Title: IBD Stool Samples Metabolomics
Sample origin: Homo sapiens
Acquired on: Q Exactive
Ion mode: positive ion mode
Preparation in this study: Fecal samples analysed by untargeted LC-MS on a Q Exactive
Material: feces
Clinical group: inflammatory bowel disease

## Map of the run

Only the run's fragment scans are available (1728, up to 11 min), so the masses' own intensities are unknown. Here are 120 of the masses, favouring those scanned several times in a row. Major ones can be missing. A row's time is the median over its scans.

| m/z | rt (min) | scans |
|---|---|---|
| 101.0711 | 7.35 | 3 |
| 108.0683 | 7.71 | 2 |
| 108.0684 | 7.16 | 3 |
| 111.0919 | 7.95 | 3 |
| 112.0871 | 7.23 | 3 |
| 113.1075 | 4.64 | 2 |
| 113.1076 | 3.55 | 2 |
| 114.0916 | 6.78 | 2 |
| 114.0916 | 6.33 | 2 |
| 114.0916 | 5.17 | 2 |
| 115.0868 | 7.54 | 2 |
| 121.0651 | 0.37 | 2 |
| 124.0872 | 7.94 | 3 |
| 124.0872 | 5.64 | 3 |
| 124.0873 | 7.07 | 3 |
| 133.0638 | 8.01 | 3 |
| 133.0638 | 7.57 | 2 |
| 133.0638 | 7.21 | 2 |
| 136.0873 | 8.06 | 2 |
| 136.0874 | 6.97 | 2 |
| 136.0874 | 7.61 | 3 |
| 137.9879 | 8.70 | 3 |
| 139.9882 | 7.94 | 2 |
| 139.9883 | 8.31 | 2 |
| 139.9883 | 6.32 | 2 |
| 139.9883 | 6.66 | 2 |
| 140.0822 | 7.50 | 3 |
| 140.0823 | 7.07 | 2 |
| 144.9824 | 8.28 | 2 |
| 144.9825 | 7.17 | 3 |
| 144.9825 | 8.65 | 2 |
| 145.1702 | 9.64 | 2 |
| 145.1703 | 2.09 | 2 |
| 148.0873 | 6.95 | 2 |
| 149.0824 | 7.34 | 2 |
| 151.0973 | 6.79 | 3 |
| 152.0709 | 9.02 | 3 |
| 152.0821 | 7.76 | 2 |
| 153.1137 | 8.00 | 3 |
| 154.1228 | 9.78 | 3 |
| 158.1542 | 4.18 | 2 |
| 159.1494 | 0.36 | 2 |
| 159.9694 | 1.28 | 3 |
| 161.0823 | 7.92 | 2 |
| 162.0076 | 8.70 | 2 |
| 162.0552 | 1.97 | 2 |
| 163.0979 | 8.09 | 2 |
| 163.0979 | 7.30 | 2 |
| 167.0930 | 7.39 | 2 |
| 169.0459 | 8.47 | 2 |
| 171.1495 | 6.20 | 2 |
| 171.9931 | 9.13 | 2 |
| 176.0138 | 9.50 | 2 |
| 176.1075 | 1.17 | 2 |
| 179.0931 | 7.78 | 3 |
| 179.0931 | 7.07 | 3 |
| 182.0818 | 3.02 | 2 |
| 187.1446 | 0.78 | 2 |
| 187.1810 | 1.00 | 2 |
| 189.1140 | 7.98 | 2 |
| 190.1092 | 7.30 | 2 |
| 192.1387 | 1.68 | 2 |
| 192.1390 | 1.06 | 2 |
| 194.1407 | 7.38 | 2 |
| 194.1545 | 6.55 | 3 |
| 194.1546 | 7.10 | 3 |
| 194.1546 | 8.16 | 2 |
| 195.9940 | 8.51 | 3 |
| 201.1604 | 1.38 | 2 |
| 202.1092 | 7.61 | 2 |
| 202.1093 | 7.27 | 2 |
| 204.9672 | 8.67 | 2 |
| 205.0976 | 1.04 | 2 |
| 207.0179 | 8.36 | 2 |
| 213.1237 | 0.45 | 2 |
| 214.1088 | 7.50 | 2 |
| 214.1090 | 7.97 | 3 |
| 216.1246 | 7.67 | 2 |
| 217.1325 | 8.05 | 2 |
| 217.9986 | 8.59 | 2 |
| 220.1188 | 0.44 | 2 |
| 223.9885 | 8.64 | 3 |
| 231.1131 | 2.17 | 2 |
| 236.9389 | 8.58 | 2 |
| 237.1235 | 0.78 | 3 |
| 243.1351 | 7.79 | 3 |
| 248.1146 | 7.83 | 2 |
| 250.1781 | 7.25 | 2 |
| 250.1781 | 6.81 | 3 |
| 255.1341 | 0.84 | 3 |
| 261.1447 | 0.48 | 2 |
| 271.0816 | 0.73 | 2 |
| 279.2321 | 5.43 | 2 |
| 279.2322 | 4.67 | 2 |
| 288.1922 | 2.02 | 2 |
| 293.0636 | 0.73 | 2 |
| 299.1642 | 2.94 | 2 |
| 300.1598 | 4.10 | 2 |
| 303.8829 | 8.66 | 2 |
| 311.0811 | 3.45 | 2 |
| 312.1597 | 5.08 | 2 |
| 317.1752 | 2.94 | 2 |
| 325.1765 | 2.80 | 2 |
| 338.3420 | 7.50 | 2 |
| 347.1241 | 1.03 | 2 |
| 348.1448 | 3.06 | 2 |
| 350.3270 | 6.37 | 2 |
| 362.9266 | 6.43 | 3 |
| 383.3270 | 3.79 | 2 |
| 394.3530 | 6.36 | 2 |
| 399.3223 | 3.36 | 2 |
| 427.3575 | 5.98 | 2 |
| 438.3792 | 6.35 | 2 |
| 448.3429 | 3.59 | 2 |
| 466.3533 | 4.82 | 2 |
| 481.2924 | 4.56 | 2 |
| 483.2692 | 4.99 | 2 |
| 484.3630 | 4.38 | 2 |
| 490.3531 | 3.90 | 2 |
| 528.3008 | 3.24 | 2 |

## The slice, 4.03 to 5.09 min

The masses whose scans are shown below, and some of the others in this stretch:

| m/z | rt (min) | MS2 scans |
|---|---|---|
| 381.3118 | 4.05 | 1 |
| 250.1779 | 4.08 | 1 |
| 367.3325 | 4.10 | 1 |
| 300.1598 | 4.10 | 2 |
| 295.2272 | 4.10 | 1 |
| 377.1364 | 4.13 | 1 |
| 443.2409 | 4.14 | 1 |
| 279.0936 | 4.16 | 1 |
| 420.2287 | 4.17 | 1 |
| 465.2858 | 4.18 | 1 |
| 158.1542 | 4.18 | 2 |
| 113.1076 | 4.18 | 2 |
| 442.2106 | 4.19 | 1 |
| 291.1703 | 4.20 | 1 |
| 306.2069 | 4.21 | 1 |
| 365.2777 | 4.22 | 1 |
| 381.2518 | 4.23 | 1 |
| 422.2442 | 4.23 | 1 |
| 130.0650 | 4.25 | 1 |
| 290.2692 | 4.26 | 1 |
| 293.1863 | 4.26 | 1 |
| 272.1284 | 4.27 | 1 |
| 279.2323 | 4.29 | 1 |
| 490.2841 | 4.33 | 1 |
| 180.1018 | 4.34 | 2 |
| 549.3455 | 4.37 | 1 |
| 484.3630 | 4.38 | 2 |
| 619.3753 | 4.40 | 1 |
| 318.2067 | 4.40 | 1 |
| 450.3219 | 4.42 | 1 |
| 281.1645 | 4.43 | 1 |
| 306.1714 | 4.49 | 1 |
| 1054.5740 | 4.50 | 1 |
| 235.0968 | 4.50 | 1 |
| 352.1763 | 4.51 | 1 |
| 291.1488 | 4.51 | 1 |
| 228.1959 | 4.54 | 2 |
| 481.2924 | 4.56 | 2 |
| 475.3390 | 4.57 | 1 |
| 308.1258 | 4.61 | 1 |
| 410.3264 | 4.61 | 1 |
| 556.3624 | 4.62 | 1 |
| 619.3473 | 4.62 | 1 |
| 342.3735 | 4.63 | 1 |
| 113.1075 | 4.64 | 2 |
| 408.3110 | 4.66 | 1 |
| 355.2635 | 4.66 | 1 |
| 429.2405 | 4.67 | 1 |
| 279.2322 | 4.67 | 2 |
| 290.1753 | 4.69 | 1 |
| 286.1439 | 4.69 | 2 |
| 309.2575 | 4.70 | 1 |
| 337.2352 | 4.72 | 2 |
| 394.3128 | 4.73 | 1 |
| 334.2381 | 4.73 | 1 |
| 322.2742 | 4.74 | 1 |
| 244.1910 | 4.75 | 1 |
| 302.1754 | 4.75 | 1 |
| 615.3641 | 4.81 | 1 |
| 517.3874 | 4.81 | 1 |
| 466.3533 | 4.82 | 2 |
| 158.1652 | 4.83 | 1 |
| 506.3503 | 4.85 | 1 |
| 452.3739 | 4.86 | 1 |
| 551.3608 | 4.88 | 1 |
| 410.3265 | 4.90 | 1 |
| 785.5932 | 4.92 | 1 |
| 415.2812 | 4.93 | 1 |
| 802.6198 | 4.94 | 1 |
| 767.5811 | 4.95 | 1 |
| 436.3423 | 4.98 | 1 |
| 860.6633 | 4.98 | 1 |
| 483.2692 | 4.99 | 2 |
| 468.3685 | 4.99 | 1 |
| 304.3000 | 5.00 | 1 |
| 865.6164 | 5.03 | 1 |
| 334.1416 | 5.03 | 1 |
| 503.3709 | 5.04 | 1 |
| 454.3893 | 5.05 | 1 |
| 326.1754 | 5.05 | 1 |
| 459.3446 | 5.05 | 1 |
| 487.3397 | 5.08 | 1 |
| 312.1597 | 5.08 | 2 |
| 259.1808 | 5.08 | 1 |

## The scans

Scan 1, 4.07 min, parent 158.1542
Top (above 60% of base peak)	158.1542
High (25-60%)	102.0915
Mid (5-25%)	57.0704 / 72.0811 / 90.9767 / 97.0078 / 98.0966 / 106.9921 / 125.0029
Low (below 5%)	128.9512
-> Assigned product ions: 102.0915 C5H12NO+, 72.0811 C4H10N+. The ion is C9H20NO+. Confidence 1.00.

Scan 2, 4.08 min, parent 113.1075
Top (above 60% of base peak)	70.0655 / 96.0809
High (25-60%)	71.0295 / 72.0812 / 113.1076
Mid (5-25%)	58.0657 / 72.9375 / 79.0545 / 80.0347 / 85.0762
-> Peaks explained: 96.0809 C6H10N+, 85.0762 C4H9N2+, 72.0812 C4H10N+, 70.0655 C4H8N+, 58.0657 C3H8N+. The ion is C6H13N2+. Confidence 1.00.

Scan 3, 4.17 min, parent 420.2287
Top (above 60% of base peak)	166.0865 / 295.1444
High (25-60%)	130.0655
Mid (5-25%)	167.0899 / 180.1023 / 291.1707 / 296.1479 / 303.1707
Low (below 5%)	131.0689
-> Fragment formulas: 303.1707 C17H23N2O3+, 295.1444 C18H19N2O2+, 291.1707 C16H23N2O3+, 180.1023 C10H14NO2+, 166.0865 C9H12NO2+, 130.0655 C9H8N+. Best ion formula, uncertain: C25H30N3O3+. Confidence 0.61.

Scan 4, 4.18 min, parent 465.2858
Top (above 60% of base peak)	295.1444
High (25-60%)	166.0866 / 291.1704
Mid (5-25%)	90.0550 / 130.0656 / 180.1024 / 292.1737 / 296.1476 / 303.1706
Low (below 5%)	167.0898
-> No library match. No formula scored well. By mass alone: 130.0656 C9H8N+, 90.0550 C3H8NO2+.

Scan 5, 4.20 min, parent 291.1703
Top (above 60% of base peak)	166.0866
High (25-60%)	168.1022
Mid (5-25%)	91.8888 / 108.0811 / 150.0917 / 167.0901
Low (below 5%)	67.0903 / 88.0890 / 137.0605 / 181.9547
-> Best ion formula, uncertain: C16H23N2O3+. May be an in-source fragment. Confidence 0.85.

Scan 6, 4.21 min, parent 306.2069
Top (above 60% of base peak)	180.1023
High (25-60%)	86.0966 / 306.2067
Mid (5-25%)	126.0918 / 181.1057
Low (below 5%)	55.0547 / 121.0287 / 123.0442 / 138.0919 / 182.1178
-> C18H28NO3+; most likely C18H27NO3 as [M+H]+. No structure assigned. Confidence 0.88. Likely class: Piperidines. A better scan would help confirm this.
Chance of each structure for C18H27NO3 [M+H]+:
  0.20 O=C(CCCCCCc1ccc(O)c(O)c1)N1CCCCC1 (in silico)
  0.80 none of these

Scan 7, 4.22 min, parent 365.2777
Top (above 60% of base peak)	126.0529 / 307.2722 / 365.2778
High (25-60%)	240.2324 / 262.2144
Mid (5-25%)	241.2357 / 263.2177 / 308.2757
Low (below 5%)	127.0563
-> Fragments: 307.2722 C17H36N2NaO+, 262.2144 C15H29NNaO+, 126.0529 C4H9NNaO2+. Lauramidopropyl betaine, CCCCCCCCCCCC(=O)NCCC[N+](C)(C)CC(=O)[O-] or a close isomer (C19H38N2O3, [M+Na]+). Confidence 0.93. Likely class: Carboxylic acids and derivatives.

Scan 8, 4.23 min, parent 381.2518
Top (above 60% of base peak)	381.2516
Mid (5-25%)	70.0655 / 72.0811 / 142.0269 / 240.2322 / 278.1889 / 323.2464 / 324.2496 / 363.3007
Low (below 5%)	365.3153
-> Comes out with scan 7, and the two masses fit one molecule, C19H38N2O3, as [M+Na]+ there and [M+K]+ here. Tentatively Lauramidopropyl betaine, CCCCCCCCCCCC(=O)NCCC[N+](C)(C)CC(=O)[O-] or a related isomer (C19H38N2O3, [M+K]+). Another ion of the same compound would help confirm this. Confidence 0.56.

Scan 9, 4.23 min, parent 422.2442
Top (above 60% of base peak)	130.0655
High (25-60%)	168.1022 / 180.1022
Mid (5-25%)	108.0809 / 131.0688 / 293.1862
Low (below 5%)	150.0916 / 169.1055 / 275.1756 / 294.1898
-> Peaks explained: 293.1862 C16H25N2O3+, 180.1022 C10H14NO2+, 168.1022 C9H14NO2+, 130.0655 C9H8N+, 108.0809 C7H10N+. C25H32N3O3+; most likely C25H31N3O3 as [M+H]+. No structure assigned. Confidence 0.90.

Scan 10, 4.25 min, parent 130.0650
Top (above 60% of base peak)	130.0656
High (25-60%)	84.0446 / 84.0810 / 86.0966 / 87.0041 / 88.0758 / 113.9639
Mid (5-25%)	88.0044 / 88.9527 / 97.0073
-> Best ion formula, uncertain: C9H8N+. May be an in-source fragment. Much of the strong signal is not assigned to this ion.

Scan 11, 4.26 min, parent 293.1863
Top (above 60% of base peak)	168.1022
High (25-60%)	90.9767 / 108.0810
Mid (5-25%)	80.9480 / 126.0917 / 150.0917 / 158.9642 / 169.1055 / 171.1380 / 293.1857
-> Assigned ions: 168.1022 C9H14NO2+, 108.0810 C7H10N+. The ion is C16H25N2O3+. Confidence 0.98.

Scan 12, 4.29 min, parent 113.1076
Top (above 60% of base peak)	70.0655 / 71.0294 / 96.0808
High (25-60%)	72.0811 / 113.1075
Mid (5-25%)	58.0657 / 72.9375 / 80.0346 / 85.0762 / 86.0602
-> Peaks explained: 96.0808 C6H10N+, 72.0811 C4H10N+, 70.0655 C4H8N+, 58.0657 C3H8N+. The ion is C6H13N2+. Confidence 1.00.

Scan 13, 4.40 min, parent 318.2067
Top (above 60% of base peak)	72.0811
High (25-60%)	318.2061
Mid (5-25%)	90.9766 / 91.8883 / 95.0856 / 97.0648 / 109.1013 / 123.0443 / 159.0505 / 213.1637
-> The ion is C19H28NO3+. Confidence 0.96.

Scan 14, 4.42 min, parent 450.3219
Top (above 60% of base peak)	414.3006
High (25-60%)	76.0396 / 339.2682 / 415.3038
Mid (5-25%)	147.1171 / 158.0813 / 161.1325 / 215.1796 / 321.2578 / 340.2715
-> C26H43NO5, seen as [M+H]+. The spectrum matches Glycoursodeoxycholic acid, CC(CCC(=O)NCC(=O)O)C1CCC2C3C(O)CC4CC(O)CCC4(C)C3CCC12C (MSI level 2). The spectrum does not separate it from glycodeoxycholic acid (CC(CCC(=O)NCC(=O)O)C1CCC2C3CCC4CC(O)CCC4(C)C3CC(O)C12C). Belongs to Steroids and steroid derivatives.

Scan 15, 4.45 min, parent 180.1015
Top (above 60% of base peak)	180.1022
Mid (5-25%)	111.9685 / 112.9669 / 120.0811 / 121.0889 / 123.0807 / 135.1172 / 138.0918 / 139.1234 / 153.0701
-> Fragment formulas: 138.0918 C8H12NO+, 123.0807 C8H11O+. The ion is C10H14NO2+. Confidence 1.00.

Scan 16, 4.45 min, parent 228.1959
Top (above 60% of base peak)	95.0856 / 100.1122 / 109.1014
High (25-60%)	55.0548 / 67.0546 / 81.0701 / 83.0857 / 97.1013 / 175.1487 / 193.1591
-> The ion is C13H26NO2+. Confidence 1.00.

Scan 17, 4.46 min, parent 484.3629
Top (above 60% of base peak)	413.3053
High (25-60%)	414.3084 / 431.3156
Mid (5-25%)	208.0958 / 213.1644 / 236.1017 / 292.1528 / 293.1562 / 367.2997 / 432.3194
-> C27H50NO6+; most likely C27H46O6 as [M+NH4]+. No structure assigned. Confidence 0.95. Likely class: Steroids and steroid derivatives.
Chance of each structure for C27H46O6 [M+NH4]+:
  0.13 CC(CCC(O)C(C)C(=O)O)C1CCC2C3C(O)CC4CC(O)CCC4(C)C3CC(O)C12C
  0.11 CC(CCCC(C)(O)C(=O)O)C1CCC2C3C(O)CC4CC(O)CCC4(C)C3CC(O)C12C
  0.03 CC(CCC(O)C(C)C(=O)O)C1C(O)CC2C3C(O)CC4CC(O)CCC4(C)C3CCC21C
  0.73 none of these

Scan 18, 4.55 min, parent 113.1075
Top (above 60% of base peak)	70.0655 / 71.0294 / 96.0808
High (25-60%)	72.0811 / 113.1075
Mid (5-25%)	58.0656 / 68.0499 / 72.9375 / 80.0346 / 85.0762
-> Fragment formulas: 96.0808 C6H10N+, 70.0655 C4H8N+. The ion is C6H13N2+. May be an in-source fragment. Confidence 1.00.

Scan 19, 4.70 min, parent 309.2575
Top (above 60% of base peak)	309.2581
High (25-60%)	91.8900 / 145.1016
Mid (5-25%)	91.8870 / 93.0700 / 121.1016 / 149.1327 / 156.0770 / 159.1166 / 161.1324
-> Best ion formula, uncertain: C23H33+. May be an in-source fragment. Confidence 0.69.

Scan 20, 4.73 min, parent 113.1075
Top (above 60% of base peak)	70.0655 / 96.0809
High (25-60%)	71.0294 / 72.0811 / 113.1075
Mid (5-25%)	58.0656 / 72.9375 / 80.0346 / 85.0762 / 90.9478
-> Fragment formulas: 96.0809 C6H10N+, 85.0762 C4H9N2+, 72.0811 C4H10N+, 70.0655 C4H8N+, 58.0656 C3H8N+. The ion is C6H13N2+. Confidence 1.00.

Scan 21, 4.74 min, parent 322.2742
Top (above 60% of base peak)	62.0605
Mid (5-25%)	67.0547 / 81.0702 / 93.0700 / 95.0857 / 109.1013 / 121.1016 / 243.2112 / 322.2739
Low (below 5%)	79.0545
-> Fragment formulas: 121.1016 C9H13+, 95.0857 C7H11+, 93.0700 C7H9+, 81.0702 C6H9+, 67.0547 C5H7+, 62.0605 C2H8NO+. A weak lead: NAE 18:3, C20H35NO2, [M+H]+. Confidence 0.95.

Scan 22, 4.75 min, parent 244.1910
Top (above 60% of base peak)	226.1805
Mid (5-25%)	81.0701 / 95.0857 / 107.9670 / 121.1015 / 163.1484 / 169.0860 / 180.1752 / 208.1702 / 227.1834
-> Fragments: 226.1805 C13H24NO2+, 208.1702 C13H22NO+, 180.1752 C12H22N+, 81.0701 C6H9+. [M+H]+ of C13H25NO3; probably N-Undecanoylglycine, CCCCCCCCCCC(=O)NCC(=O)O or a near isomer. Confidence 0.71.
Chance of each structure for C13H25NO3 [M+H]+:
  0.44 N-Undecanoylglycine, CCCCCCCCCCC(=O)NCC(=O)O
  0.56 none of these

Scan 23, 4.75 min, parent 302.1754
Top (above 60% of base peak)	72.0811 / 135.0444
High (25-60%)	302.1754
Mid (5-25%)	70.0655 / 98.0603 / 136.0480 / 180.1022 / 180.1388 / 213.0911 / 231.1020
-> Assigned ions: 213.0911 C14H13O2+, 180.1388 C11H18NO+, 180.1022 C10H14NO2+, 135.0444 C8H7O2+, 98.0603 C5H8NO+, 72.0811 C4H10N+. Tentatively Piperamide-C7:1, O=C(CCCCC=Cc1ccc2c(c1)OCO2)N1CCCC1 (C18H23NO3, [M+H]+). Confidence 0.60. Likely class: Benzodioxoles.
Chance of each structure for C18H23NO3 [M+H]+:
  0.60 Piperamide-C7:1, O=C(CCCCC=Cc1ccc2c(c1)OCO2)N1CCCC1
  0.40 none of these

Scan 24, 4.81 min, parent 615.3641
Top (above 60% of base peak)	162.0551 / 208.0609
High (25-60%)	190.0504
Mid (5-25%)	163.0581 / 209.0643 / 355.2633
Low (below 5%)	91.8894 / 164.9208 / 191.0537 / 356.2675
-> Assigned product ions: 355.2633 C24H35O2+, 208.0609 C10H10NO4+, 190.0504 C10H8NO3+, 162.0551 C9H8NO2+. Best ion formula, uncertain: C34H51N2O8+. Confidence 0.65. Likely class: Steroids and steroid derivatives.

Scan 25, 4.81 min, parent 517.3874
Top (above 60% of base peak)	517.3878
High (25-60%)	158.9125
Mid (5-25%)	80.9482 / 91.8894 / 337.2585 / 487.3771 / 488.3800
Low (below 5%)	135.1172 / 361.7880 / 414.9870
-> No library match. No formula scored well. Neutral losses: CH2O to 487.3771. By mass alone: 135.1172 C10H15+.

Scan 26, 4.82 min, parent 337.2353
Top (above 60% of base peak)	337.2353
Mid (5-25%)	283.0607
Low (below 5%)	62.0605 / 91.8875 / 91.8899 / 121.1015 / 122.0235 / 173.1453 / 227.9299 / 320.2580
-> Best ion formula, uncertain: C18H34NaO4+. A better scan would help confirm this.

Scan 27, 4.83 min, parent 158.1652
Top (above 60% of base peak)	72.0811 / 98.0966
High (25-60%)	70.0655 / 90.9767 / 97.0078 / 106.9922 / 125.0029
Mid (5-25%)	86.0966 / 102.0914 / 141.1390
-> Peaks explained: 98.0966 C6H12N+, 86.0966 C5H12N+, 72.0811 C4H10N+, 70.0655 C4H8N+. C8H20N3+; most likely C8H19N3 as [M+H]+. No structure assigned.

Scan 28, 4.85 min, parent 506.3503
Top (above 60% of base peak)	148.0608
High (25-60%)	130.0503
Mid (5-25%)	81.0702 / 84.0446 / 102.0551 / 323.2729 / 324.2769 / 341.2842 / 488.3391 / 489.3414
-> Assigned product ions: 148.0608 C5H10NO4+, 130.0503 C5H8NO3+, 102.0551 C4H8NO2+. Tentatively glutamylolithocholic acid, CC(CCC(=O)NC(CCC(=O)O)C(=O)O)C1CCC2C3CCC4CC(O)CCC4(C)C3CCC12C or a related isomer (C29H47NO6, [M+H]+). Confidence 0.51.
Chance of each structure for C29H47NO6 [M+H]+:
  0.28 glutamylolithocholic acid, CC(CCC(=O)NC(CCC(=O)O)C(=O)O)C1CCC2C3CCC4CC(O)CCC4(C)C3CCC12C
  0.72 none of these

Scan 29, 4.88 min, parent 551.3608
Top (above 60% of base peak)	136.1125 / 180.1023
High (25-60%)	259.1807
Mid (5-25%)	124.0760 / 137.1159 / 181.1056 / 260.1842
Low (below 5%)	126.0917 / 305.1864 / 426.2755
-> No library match. No formula scored well. By mass alone: 136.1125 C9H14N+, 124.0760 C7H10NO+.

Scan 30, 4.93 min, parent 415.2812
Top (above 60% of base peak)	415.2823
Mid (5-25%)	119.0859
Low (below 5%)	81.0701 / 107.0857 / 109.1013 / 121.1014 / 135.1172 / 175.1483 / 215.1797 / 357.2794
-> Assigned ions: 357.2794 C24H37O2+, 119.0859 C9H11+. Tentatively Deoxycholic acid, CC(CCC(=O)O)C1CCC2C3CCC4CC(O)CCC4(C)C3CC(O)C12C (C24H40O4, [M+Na]+). Confidence 0.64.
Chance of each structure for C24H40O4 [M+Na]+:
  0.64 Deoxycholic acid, CC(CCC(=O)O)C1CCC2C3CCC4CC(O)CCC4(C)C3CC(O)C12C
  0.36 none of these

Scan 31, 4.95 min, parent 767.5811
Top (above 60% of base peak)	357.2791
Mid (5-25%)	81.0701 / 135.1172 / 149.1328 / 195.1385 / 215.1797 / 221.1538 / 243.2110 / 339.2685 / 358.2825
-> Fragments: 357.2791 C24H37O2+, 339.2685 C24H35O+. Tentatively CC(CCC(=O)OC1CCC2(C)C(CCC3C2CC(O)C2(C)C(C(C)CCC(=O)O)CCC32)C1)C1CCC2C3CCC4CC(O)CCC4(C)C3CC(O)C12C or a related isomer (C48H78O7, [M+H]+). Confidence 0.51. Likely class: Steroids and steroid derivatives.

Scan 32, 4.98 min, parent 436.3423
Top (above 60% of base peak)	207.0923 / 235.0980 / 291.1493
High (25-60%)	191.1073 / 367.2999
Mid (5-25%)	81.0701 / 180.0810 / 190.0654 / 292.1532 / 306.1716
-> Best ion formula, uncertain: C26H46NO4+. A better scan would help confirm this.

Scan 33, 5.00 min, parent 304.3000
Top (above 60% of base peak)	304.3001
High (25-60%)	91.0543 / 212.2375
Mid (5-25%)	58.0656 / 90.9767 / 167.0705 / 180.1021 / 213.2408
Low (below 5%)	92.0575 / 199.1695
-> [M]+ of C21H38N; probably Benzododecinium, CCCCCCCCCCCC[N+](C)(C)Cc1ccccc1 or a near isomer. Confidence 0.76. Likely class: Benzene and substituted derivatives. A better scan would help confirm this.

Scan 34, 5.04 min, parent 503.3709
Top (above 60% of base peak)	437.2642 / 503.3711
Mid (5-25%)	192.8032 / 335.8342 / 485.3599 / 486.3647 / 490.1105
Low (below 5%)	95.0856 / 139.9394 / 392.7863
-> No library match. No formula scored well. Neutral losses: H2O to 485.3599. By mass alone: 95.0856 C7H11+.

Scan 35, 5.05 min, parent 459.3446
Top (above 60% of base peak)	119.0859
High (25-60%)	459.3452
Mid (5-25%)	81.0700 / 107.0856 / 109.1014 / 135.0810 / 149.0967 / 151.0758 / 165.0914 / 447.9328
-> [M+Na]+ of C27H48O4; probably 5beta-cholestane-3alpha,7alpha,12alpha,26-tetrol, CC(CO)CCCC(C)C1CCC2C3C(O)CC4CC(O)CCC4(C)C3CC(O)C12C or a near isomer. Confidence 0.79. Likely class: Steroids and steroid derivatives. Another ion of the same compound would help confirm this.

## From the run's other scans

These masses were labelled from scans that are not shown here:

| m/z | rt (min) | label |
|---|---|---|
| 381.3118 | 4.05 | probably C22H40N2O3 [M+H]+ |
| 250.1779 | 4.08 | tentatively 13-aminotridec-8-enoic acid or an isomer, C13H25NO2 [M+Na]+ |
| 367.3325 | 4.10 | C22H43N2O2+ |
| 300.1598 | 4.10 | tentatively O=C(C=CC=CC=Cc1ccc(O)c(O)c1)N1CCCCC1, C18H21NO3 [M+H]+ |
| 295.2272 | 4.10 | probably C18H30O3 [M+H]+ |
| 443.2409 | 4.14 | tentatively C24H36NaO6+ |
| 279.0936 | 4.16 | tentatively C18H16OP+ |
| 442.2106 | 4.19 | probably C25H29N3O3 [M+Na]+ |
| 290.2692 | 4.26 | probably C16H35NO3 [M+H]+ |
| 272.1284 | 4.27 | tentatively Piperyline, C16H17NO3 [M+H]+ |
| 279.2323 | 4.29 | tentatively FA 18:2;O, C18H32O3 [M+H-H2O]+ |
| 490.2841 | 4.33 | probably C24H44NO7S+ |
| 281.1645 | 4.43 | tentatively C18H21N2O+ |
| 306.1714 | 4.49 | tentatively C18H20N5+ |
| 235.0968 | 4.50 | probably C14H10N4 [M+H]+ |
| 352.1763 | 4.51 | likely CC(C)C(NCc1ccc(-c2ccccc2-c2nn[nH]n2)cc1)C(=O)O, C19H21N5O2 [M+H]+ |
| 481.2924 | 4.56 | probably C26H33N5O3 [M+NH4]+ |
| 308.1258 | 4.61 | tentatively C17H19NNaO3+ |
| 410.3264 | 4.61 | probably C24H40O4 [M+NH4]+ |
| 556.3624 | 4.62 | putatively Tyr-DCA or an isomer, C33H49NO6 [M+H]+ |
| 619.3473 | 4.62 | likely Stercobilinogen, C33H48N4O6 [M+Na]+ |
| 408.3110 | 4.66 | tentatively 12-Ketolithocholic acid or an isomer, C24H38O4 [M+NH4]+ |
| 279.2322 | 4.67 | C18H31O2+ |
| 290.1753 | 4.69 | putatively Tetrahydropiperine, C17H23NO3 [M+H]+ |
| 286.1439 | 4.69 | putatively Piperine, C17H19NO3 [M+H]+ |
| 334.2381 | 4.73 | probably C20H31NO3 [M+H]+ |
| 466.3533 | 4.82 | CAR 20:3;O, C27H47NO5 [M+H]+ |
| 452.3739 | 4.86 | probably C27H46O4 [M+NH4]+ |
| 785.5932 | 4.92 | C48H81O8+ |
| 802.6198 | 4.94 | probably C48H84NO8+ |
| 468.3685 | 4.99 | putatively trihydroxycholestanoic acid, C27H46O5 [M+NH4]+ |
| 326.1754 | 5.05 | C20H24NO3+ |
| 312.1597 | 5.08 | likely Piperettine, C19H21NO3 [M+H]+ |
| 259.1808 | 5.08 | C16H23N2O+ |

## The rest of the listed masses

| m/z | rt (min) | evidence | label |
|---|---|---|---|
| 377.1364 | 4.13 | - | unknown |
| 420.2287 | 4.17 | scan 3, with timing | probably [M+H]+ of the molecule that gives 442.2106 (C25H29N3O3) |
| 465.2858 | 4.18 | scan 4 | unknown |
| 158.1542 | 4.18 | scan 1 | C9H20NO+ |
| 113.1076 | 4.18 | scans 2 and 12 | C6H13N2+ |
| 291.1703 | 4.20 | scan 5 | tentatively C16H23N2O3+ |
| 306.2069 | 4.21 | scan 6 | probably C18H27NO3 [M+H]+ |
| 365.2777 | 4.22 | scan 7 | Lauramidopropyl betaine or an isomer, C19H38N2O3 [M+Na]+, usually a lab contaminant |
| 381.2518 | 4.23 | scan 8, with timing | probably [M+K]+ of the molecule that gives 365.2777 (Lauramidopropyl betaine or an isomer), usually a lab contaminant |
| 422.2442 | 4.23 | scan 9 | probably C25H31N3O3 [M+H]+ |
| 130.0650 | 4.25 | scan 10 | tentatively C9H8N+ (the spectrum may be mixed) |
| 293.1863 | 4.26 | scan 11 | C16H25N2O3+ |
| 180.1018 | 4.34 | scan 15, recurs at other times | C10H14NO2+ (perhaps background, or a peak's tail) |
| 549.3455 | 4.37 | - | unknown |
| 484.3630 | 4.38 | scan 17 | probably C27H46O6 [M+NH4]+ |
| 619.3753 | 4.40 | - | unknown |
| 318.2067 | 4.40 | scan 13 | C19H28NO3+ |
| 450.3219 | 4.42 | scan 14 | putatively Glycoursodeoxycholic acid or an isomer, C26H43NO5 [M+H]+ |
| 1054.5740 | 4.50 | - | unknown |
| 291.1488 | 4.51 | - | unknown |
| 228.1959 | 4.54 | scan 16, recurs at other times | C13H26NO2+ (perhaps background, or a peak's tail) |
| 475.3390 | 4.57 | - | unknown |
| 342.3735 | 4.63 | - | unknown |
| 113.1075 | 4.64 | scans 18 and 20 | C6H13N2+ |
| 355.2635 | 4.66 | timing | probably [M+H-2H2O]+ of the molecule that gives 408.3110 (tentatively 12-Ketolithocholic acid or an isomer) |
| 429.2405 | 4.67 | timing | probably [M+K]+ of the molecule that gives 408.3110 (tentatively 12-Ketolithocholic acid or an isomer) |
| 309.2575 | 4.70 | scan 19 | tentatively C23H33+ |
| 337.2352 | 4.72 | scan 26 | tentatively C18H34NaO4+ |
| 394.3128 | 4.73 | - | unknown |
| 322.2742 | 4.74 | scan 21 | tentatively NAE 18:3, C20H35NO2 [M+H]+ |
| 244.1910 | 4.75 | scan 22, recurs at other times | likely N-Undecanoylglycine or an isomer, C13H25NO3 [M+H]+ (perhaps background, or a peak's tail) |
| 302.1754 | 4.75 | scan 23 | tentatively Piperamide-C7:1, C18H23NO3 [M+H]+ |
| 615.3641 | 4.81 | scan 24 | tentatively C34H51N2O8+ |
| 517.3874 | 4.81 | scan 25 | unknown |
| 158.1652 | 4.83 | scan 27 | probably C8H19N3 [M+H]+ |
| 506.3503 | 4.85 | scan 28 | tentatively glutamylolithocholic acid or an isomer, C29H47NO6 [M+H]+ |
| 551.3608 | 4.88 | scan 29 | unknown |
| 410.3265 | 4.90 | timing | probably [M+NH4]+ of the molecule that gives 415.2812 (tentatively Deoxycholic acid) |
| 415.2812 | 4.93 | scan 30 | tentatively Deoxycholic acid, C24H40O4 [M+Na]+ |
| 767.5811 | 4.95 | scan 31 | tentatively CC(CCC(=O)OC1CCC2(C)C(CCC3C2CC(O)C2(C)C(C(C)CCC(=O)O)CCC32)C1)C1CCC2C3CCC4CC(O)CCC4(C)C3CC(O)C12C or an isomer, C48H78O7 [M+H]+ |
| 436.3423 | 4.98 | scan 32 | tentatively C26H46NO4+ |
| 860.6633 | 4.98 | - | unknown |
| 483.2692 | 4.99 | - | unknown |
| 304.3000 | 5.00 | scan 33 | likely Benzododecinium or an isomer, C21H38N [M]+, usually a lab contaminant |
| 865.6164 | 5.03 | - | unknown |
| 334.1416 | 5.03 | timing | probably [M+Na]+ of the molecule that gives 312.1597 (likely Piperettine) |
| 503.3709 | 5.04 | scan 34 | unknown |
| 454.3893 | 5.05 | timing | probably [M+NH4]+ of the molecule that gives 459.3446 (C27H48O4) |
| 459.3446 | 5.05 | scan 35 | likely 5beta-cholestane-3alpha,7alpha,12alpha,26-tetrol or an isomer, C27H48O4 [M+Na]+ |
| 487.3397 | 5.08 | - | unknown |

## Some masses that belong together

- At 4.19 min, 2 masses probably come from one molecule, C25H29N3O3: 442.2106 [M+Na]+ and 420.2287 [M+H]+.
- At 4.22 min, 2 masses probably come from one molecule, Lauramidopropyl betaine or an isomer (C19H38N2O3), usually a lab contaminant: 365.2777 [M+Na]+ and 381.2518 [M+K]+.
- At 4.66 min, 3 masses probably come from one molecule, tentatively 12-Ketolithocholic acid or an isomer (C24H38O4): 408.3110 [M+NH4]+, 429.2405 [M+K]+ and 355.2635 [M+H-2H2O]+.
- At 4.93 min, 2 masses probably come from one molecule, tentatively Deoxycholic acid (C24H40O4): 415.2812 [M+Na]+ and 410.3265 [M+NH4]+.
- At 5.05 min, 2 masses probably come from one molecule, likely 5beta-cholestane-3alpha,7alpha,12alpha,26-tetrol or an isomer (C27H48O4): 459.3446 [M+Na]+ and 454.3893 [M+NH4]+.
- At 5.08 min, 2 masses probably come from one molecule, likely Piperettine (C19H21NO3): 312.1597 [M+H]+ and 334.1416 [M+Na]+.